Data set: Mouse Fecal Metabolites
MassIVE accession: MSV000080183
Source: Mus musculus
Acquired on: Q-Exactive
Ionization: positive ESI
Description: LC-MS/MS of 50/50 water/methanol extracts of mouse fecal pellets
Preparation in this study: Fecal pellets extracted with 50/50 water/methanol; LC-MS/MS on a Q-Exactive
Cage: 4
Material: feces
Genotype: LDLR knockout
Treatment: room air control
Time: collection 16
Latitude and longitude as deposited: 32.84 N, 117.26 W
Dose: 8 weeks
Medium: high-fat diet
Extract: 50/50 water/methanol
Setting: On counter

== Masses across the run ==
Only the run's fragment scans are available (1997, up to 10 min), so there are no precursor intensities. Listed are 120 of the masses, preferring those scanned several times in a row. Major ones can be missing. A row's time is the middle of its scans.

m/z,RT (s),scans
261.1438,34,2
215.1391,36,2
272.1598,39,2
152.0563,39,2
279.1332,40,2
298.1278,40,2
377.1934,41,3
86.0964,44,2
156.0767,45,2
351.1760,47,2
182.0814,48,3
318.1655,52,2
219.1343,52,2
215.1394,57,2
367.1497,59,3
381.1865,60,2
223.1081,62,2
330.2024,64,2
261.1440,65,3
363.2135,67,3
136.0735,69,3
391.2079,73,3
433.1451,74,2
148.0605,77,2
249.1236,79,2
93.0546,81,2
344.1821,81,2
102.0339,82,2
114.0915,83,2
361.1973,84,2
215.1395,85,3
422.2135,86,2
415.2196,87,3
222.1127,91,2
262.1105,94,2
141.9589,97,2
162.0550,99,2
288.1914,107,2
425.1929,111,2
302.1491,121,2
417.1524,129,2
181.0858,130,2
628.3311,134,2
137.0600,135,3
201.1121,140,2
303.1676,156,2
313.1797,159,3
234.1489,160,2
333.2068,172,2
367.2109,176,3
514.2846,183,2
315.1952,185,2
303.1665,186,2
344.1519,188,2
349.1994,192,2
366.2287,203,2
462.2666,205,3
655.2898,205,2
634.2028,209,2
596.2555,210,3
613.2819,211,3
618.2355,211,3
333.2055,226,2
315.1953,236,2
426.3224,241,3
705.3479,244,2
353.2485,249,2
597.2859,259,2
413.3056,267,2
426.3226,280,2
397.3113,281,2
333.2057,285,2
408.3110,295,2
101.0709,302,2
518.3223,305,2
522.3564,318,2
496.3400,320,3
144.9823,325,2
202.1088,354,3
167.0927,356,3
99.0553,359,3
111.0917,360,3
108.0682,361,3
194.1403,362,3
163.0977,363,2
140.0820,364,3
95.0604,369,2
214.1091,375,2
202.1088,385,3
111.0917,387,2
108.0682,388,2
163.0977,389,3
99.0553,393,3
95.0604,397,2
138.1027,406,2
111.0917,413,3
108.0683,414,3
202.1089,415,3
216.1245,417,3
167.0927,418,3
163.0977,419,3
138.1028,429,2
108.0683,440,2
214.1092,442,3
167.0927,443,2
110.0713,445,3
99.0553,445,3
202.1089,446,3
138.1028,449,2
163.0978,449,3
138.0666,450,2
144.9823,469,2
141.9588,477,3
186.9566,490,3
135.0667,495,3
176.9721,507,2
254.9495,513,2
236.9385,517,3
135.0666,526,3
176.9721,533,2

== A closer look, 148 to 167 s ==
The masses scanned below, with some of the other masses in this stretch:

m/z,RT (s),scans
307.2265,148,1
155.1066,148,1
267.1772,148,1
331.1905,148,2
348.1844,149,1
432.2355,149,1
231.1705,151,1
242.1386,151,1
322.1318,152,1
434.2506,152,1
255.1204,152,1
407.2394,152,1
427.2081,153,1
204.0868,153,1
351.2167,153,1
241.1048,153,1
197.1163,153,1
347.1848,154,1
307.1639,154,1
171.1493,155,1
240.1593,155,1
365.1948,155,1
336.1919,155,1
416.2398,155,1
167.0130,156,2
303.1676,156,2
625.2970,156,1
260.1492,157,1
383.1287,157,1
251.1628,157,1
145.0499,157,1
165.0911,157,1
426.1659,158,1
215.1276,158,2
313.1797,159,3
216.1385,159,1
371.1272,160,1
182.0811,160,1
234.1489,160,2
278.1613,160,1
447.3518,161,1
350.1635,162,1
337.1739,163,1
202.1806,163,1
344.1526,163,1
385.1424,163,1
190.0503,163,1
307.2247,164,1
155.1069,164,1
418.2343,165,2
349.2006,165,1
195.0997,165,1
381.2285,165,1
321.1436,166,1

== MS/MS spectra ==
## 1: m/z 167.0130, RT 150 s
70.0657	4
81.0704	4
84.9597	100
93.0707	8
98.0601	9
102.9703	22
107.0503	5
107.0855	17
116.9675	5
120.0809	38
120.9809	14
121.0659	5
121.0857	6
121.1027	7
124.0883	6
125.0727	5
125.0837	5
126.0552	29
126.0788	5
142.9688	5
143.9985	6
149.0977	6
Likely calcium adduct ion: CaC5H7N2O2+. A better scan would help confirm this.

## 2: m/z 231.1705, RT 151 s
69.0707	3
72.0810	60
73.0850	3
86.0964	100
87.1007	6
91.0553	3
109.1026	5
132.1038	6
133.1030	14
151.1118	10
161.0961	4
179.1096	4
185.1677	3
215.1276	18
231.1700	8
C11H23N2O3+; most likely C11H22N2O3 as [M+H]+. No structure assigned. Class: Carboxylic acids and derivatives. A better scan would help confirm this.
Peak assignments: 72.0810 = C4H10N+; 86.0964 = C5H12N+; 151.1118 = C10H15O+; 231.1700 = precursor

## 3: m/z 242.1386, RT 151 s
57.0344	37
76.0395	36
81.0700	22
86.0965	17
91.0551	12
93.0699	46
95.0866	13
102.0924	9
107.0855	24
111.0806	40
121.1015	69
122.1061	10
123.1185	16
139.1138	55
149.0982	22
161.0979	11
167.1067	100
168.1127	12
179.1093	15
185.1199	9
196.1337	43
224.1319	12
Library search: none. No formula scored well. Neutral losses: CH2O2 to 196.1337, C2H5NO2 to 167.1067. Fragments with one fitting formula: 121.1015 C9H13+, 107.0855 C8H11+, 93.0699 C7H9+, 91.0551 C7H7+, 86.0965 C5H12N+, 81.0700 C6H9+, 76.0395 C2H6NO2+, 57.0344 C3H5O+. Often a marker: 86.0965 (leucine or isoleucine immonium); isomers are possible.

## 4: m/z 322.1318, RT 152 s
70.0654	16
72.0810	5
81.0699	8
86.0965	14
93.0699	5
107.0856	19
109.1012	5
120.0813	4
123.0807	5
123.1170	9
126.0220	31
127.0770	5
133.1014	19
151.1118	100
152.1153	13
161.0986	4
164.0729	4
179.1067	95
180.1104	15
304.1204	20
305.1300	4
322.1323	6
Ion formula probably C13H24NO6S+.
Peak assignments: 70.0654 = C4H8N+; 72.0810 = C4H10N+; 81.0699 = C6H9+; 86.0965 = C5H12N+; 93.0699 = C7H9+; 107.0856 = C8H11+; 109.1012 = C8H13+; 120.0813 = C8H10N+; 123.0807 = C8H11O+; 123.1170 = C9H15+; 126.0220 = C2H8NO3S+; 133.1014 = C10H13+; 151.1118 = C10H15O+; 179.1067 = C11H15O2+; 304.1204 = C13H22NO5S+; 322.1323 = precursor

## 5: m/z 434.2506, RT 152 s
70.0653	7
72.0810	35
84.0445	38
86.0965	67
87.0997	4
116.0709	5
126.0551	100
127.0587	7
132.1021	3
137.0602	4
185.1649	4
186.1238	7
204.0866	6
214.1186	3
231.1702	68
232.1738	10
C19H36N3O8+; most likely C19H35N3O8 as [M+H]+. No structure assigned.
Peak assignments: 70.0653 = C4H8N+; 72.0810 = C4H10N+; 84.0445 = C4H6NO+; 86.0965 = C5H12N+; 116.0709 = C5H10NO2+; 126.0551 = C6H8NO2+; 185.1649 = C10H21N2O+; 186.1238 = C8H16N3O2+; 204.0866 = C8H14NO5+; 231.1702 = C11H23N2O3+

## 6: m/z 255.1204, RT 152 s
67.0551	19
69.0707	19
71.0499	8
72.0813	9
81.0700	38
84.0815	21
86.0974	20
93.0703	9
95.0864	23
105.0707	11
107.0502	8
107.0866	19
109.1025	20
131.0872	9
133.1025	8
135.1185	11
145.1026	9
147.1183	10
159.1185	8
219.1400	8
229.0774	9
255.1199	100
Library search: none. No formula scored well. Fragments with one fitting formula: 105.0707 C8H9+, 95.0864 C7H11+, 93.0703 C7H9+, 84.0815 C5H10N+, 81.0700 C6H9+, 72.0813 C4H10N+, 71.0499 C4H7O+, 69.0707 C5H9+, 67.0551 C5H7+. Often a marker: 84.0815 (lysine or pipecolate immonium); isomers are possible.

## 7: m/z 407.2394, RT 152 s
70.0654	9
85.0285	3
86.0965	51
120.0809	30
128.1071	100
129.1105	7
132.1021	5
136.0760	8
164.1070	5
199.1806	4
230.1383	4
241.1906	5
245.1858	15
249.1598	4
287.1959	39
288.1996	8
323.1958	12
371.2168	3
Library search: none. Tentative formulas, best first: C18H35N2O8+ 0.29. Neutral losses: C6H10O5 to 245.1858. Fragments with one fitting formula: 136.0760 C8H10NO+, 132.1021 C6H14NO2+, 120.0809 C8H10N+, 86.0965 C5H12N+, 70.0654 C4H8N+. Often a marker: 120.0809 (phenylalanine immonium), 86.0965 (leucine or isoleucine immonium); isomers are possible.

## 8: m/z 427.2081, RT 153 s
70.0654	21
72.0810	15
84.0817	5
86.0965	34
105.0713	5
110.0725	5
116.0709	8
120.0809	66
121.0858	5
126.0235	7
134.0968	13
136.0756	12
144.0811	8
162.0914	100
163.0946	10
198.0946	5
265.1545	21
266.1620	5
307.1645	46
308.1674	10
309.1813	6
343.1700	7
Ion formula probably C20H31N2O8+.
Peak assignments: 70.0654 = C4H8N+; 72.0810 = C4H10N+; 84.0817 = C5H10N+; 86.0965 = C5H12N+; 116.0709 = C5H10NO2+; 120.0809 = C8H10N+; 134.0968 = C9H12N+; 136.0756 = C8H10NO+; 144.0811 = C10H10N+; 162.0914 = C10H12NO+; 265.1545 = C14H21N2O3+; 307.1645 = C16H23N2O4+; 309.1813 = C16H25N2O4+

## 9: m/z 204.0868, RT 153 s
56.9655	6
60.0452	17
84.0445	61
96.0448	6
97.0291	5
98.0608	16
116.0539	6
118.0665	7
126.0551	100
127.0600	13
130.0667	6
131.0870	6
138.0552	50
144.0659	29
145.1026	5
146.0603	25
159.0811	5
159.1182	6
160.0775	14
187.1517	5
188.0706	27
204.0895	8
Tentatively N-acetylglucosamine, CC(=O)NC1C(O)OC(CO)C(O)C1O or a related isomer (C8H15NO6, [M+H-H2O]+).
Peak assignments: 60.0452 = C2H6NO+; 84.0445 = C4H6NO+; 96.0448 = C5H6NO+; 97.0291 = C5H5O2+; 98.0608 = C5H8NO+; 126.0551 = C6H8NO2+; 138.0552 = C7H8NO2+; 144.0659 = C6H10NO3+
Chance of each structure for C8H15NO6 [M+H-H2O]+: 0.36 N-acetylglucosamine, CC(=O)NC1C(O)OC(CO)C(O)C1O; 0.04 N-Acetyl-D-Mannosamine, CC(=O)NC(C=O)C(O)C(O)C(O)CO; 0.03 CC(=O)NC1C(O)C(O)OC(CO)C1O; 0.57 not listed

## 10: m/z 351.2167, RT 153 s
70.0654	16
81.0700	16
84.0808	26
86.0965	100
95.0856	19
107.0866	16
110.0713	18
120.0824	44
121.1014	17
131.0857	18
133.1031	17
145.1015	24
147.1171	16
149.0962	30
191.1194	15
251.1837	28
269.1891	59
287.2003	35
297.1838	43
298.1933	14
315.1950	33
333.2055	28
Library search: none. No formula scored well. Neutral losses: H2O to 333.2055, 2 H2O to 315.1950, 3 H2O to 297.1838, CH2O2 + H2O to 287.2003. Fragments with one fitting formula: 147.1171 C11H15+, 145.1015 C11H13+, 131.0857 C10H11+, 121.1014 C9H13+, 95.0856 C7H11+, 86.0965 C5H12N+, 84.0808 C5H10N+, 81.0700 C6H9+, 70.0654 C4H8N+. Often a marker: 86.0965 (leucine or isoleucine immonium), 84.0808 (lysine or pipecolate immonium), 70.0654 (proline immonium); isomers are possible.

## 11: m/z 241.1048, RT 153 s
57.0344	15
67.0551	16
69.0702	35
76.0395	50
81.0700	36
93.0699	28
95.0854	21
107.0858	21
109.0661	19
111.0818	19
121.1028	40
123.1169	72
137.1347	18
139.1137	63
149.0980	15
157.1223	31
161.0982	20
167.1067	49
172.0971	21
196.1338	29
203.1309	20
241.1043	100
C10H18NaO5+; most likely C10H18O5 as [M+Na]+. No structure assigned.

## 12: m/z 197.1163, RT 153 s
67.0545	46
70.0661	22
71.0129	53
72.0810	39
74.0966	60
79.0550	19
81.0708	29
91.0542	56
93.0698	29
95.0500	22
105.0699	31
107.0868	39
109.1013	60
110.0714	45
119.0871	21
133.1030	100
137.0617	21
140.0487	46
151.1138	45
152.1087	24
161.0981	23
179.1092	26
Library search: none. No formula scored well. Fragments with one fitting formula: 109.1013 C8H13+, 105.0699 C8H9+, 95.0500 C6H7O+, 93.0698 C7H9+, 91.0542 C7H7+, 81.0708 C6H9+, 79.0550 C6H7+, 74.0966 C4H12N+, 72.0810 C4H10N+, 71.0129 C3H3O2+, 67.0545 C5H7+. Often a marker: 91.0542 (benzyl or tropylium); isomers are possible.

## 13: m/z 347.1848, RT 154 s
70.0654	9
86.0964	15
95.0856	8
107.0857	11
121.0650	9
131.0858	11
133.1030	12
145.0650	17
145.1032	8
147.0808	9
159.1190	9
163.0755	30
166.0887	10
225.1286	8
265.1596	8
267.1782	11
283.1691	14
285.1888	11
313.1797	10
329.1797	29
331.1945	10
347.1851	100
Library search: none. No formula scored well. Neutral losses: CH2O2 + H2O to 283.1691. Fragments with one fitting formula: 131.0858 C10H11+, 121.0650 C8H9O+, 107.0857 C8H11+, 95.0856 C7H11+, 86.0964 C5H12N+, 70.0654 C4H8N+. Often a marker: 86.0964 (leucine or isoleucine immonium), 70.0654 (proline immonium); isomers are possible.

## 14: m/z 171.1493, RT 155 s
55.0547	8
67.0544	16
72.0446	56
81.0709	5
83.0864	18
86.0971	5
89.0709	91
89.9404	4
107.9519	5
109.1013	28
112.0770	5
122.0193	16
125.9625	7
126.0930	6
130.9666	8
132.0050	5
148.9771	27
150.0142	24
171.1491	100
[M+H]+ of C9H18N2O; best candidate, uncertain: 3-Cyclohexyl-1,1-dimethylurea, CN(C)C(=O)NC1CCCCC1.
Peak assignments: 55.0547 = C4H7+; 67.0544 = C5H7+; 72.0446 = C3H6NO+; 81.0709 = C6H9+; 83.0864 = C6H11+; 86.0971 = C5H12N+; 89.0709 = C3H9N2O+; 109.1013 = C8H13+; 171.1491 = precursor
Chance of each structure for C9H18N2O [M+H]+: 0.61 3-Cyclohexyl-1,1-dimethylurea, CN(C)C(=O)NC1CCCCC1; 0.39 not listed

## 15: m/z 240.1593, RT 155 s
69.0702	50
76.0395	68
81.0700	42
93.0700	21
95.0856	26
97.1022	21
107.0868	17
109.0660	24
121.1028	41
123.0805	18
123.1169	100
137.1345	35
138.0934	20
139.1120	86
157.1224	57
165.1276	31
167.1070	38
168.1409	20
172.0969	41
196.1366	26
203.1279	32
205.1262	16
C13H22NO3+; most likely C13H21NO3 as [M+H]+. No structure assigned.
Peak assignments: 69.0702 = C5H9+; 76.0395 = C2H6NO2+; 81.0700 = C6H9+; 93.0700 = C7H9+; 95.0856 = C7H11+; 97.1022 = C7H13+; 123.0805 = C8H11O+; 123.1169 = C9H15+; 139.1120 = C9H15O+; 157.1224 = C9H17O2+; 165.1276 = C11H17O+; 167.1070 = C10H15O2+; 172.0969 = C8H14NO3+
Chance of each structure for C13H21NO3 [M+H]+: 0.16 CC(C)=CCCC(C)=CCC(=O)NCC(=O)O (in silico); 0.84 not listed

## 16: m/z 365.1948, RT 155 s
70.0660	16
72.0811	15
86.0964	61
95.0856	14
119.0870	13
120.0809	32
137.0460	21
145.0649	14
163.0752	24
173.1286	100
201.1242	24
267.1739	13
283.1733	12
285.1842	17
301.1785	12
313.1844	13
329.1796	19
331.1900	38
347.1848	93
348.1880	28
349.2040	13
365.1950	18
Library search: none. No formula scored well. Neutral losses: H2O to 347.1848, CH2O2 + H2O to 301.1785. Fragments with one fitting formula: 120.0809 C8H10N+, 95.0856 C7H11+, 86.0964 C5H12N+, 72.0811 C4H10N+, 70.0660 C4H8N+. Often a marker: 120.0809 (phenylalanine immonium), 86.0964 (leucine or isoleucine immonium), 70.0660 (proline immonium); isomers are possible.

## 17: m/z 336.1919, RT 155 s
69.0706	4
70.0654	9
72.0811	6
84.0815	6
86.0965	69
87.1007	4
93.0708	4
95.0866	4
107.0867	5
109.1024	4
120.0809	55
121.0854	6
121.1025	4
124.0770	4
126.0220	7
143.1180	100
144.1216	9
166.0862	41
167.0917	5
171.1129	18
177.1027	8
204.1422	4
Tentatively Gly-Leu-Phe, CC(C)CC(NC(=O)CN)C(=O)NC(Cc1ccccc1)C(=O)O or a related isomer (C17H25N3O4, [M+H]+).
Peak assignments: 70.0654 = C4H8N+; 72.0811 = C4H10N+; 84.0815 = C5H10N+; 86.0965 = C5H12N+; 93.0708 = C7H9+; 120.0809 = C8H10N+; 143.1180 = C7H15N2O+; 166.0862 = C9H12NO2+; 171.1129 = C8H15N2O2+; 177.1027 = C10H13N2O+
Chance of each structure for C17H25N3O4 [M+H]+: 0.12 Gly-Leu-Phe, CC(C)CC(NC(=O)CN)C(=O)NC(Cc1ccccc1)C(=O)O; 0.04 Gly-Ile-Phe, CCC(C)C(NC(=O)CN)C(=O)NC(Cc1ccccc1)C(=O)O; 0.84 not listed

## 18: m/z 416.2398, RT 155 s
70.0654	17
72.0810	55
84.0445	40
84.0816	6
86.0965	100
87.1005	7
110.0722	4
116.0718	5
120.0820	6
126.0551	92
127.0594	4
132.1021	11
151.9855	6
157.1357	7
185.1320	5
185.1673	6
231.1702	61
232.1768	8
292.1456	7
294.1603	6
Appears at about the same time as scan 5, and together they fit one molecule, C19H35N3O8, as [M+H]+ there and [M+H-H2O]+ here. Without that clue: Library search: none. Tentative formulas, best first: C19H34N3O7+ 0.20. Fragments with one fitting formula: 132.1021 C6H14NO2+, 86.0965 C5H12N+, 84.0816 C5H10N+, 84.0445 C4H6NO+, 72.0810 C4H10N+, 70.0654 C4H8N+. Often a marker: 86.0965 (leucine or isoleucine immonium), 84.0445 (glutamate or glutamine fragment), 70.0654 (proline immonium); isomers are possible.

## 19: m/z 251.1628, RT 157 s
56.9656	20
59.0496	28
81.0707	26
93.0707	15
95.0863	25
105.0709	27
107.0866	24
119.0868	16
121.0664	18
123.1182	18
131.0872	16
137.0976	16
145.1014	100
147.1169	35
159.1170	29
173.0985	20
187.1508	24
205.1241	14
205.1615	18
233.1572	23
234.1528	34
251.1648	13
Ion formula probably C15H23O3+.
Peak assignments: 59.0496 = C3H7O+; 81.0707 = C6H9+; 93.0707 = C7H9+; 95.0863 = C7H11+; 105.0709 = C8H9+; 145.1014 = C11H13+; 147.1169 = C11H15+; 159.1170 = C12H15+; 251.1648 = precursor

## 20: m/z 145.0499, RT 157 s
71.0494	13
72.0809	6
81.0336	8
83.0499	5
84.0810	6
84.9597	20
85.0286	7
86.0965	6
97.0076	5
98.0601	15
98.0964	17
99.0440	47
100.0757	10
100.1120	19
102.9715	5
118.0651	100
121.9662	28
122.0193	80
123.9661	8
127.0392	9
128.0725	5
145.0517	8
Composition C6H9O4+; not identified further. Some main peaks are unassigned, so the spectrum may be mixed.

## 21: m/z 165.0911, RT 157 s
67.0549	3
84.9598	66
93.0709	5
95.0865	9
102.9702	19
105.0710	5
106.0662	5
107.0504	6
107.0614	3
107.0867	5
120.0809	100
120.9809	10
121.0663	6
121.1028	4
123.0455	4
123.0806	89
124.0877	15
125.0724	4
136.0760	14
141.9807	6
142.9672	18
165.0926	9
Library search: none. No formula scored well. Neutral losses: C2H2O to 123.0806. Fragments with one fitting formula: 136.0760 C8H10NO+, 120.0809 C8H10N+, 95.0865 C7H11+. Often a marker: 120.0809 (phenylalanine immonium); isomers are possible.

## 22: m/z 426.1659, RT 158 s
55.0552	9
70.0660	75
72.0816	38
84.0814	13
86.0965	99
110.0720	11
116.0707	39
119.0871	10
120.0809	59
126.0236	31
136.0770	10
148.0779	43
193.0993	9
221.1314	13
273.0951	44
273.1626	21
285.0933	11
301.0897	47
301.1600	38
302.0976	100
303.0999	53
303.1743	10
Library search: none. No formula scored well. Fragments with one fitting formula: 120.0809 C8H10N+, 116.0707 C5H10NO2+, 86.0965 C5H12N+, 84.0814 C5H10N+, 72.0816 C4H10N+, 70.0660 C4H8N+, 55.0552 C4H7+. Often a marker: 120.0809 (phenylalanine immonium), 70.0660 (proline immonium); isomers are possible.

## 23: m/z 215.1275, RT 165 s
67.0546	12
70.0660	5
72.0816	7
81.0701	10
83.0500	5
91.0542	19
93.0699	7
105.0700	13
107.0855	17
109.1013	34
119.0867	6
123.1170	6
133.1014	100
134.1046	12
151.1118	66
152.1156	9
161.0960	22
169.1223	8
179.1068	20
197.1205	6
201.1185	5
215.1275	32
Tentatively the lipid FA 11:2;O2 (C11H18O4, [M+H]+).
Peak assignments: 67.0546 = C5H7+; 81.0701 = C6H9+; 83.0500 = C5H7O+; 91.0542 = C7H7+; 93.0699 = C7H9+; 105.0700 = C8H9+; 107.0855 = C8H11+; 109.1013 = C8H13+; 123.1170 = C9H15+; 133.1014 = C10H13+; 151.1118 = C10H15O+; 161.0960 = C11H13O+; 169.1223 = C10H17O2+; 179.1068 = C11H15O2+; 215.1275 = precursor

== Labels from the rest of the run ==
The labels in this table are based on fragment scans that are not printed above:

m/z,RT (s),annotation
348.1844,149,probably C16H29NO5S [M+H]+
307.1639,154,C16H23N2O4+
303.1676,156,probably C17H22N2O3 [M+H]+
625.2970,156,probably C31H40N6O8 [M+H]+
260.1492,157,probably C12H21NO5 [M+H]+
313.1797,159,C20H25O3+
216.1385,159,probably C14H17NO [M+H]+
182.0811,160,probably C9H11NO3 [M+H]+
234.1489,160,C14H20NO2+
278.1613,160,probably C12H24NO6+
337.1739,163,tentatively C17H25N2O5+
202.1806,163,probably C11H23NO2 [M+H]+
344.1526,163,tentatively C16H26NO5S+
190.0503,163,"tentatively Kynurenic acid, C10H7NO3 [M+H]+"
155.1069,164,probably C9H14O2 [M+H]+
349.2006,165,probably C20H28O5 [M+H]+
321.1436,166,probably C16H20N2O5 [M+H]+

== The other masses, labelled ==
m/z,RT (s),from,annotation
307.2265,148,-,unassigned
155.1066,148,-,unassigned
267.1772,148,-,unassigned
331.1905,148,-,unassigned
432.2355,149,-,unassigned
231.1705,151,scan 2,probably C11H22N2O3 [M+H]+
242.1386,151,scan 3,unassigned
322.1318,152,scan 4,tentatively C13H24NO6S+
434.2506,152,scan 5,probably C19H35N3O8 [M+H]+
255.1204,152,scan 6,unassigned
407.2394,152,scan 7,unassigned
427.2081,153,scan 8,tentatively C20H31N2O8+
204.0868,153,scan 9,"tentatively N-acetylglucosamine or an isomer, C8H15NO6 [M+H-H2O]+"
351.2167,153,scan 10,unassigned
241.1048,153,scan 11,probably C10H18O5 [M+Na]+
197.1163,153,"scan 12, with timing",probably [M+H-H2O]+ of the molecule that gives 215.1276 (tentatively FA 11:2;O2)
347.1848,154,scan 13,unassigned
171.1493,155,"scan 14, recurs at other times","tentatively 3-Cyclohexyl-1,1-dimethylurea, C9H18N2O [M+H]+ (perhaps background, or a peak's tail)"
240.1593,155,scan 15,probably C13H21NO3 [M+H]+
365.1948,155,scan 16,unassigned
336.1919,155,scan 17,"tentatively Gly-Leu-Phe or an isomer, C17H25N3O4 [M+H]+"
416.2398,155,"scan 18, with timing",probably [M+H-H2O]+ of the molecule that gives 434.2506 (C19H35N3O8)
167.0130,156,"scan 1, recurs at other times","probably a calcium adduct ion (perhaps background, or a peak's tail)"
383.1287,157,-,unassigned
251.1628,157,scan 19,tentatively C15H23O3+
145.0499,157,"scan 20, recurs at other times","probably C6H9O4+ (the spectrum may be mixed) (perhaps background, or a peak's tail)"
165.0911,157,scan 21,unassigned
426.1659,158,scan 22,unassigned
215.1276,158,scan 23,"tentatively FA 11:2;O2, C11H18O4 [M+H]+"
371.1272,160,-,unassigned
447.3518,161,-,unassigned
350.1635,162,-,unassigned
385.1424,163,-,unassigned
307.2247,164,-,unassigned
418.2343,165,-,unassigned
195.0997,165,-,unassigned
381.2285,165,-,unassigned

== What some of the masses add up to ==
- At 152 s, 2 masses probably come from one molecule, C19H35N3O8: 434.2506 [M+H]+ and 416.2398 [M+H-H2O]+.
- At 158 s, 2 masses probably come from one molecule, tentatively FA 11:2;O2 (C11H18O4): 215.1276 [M+H]+ and 197.1163 [M+H-H2O]+.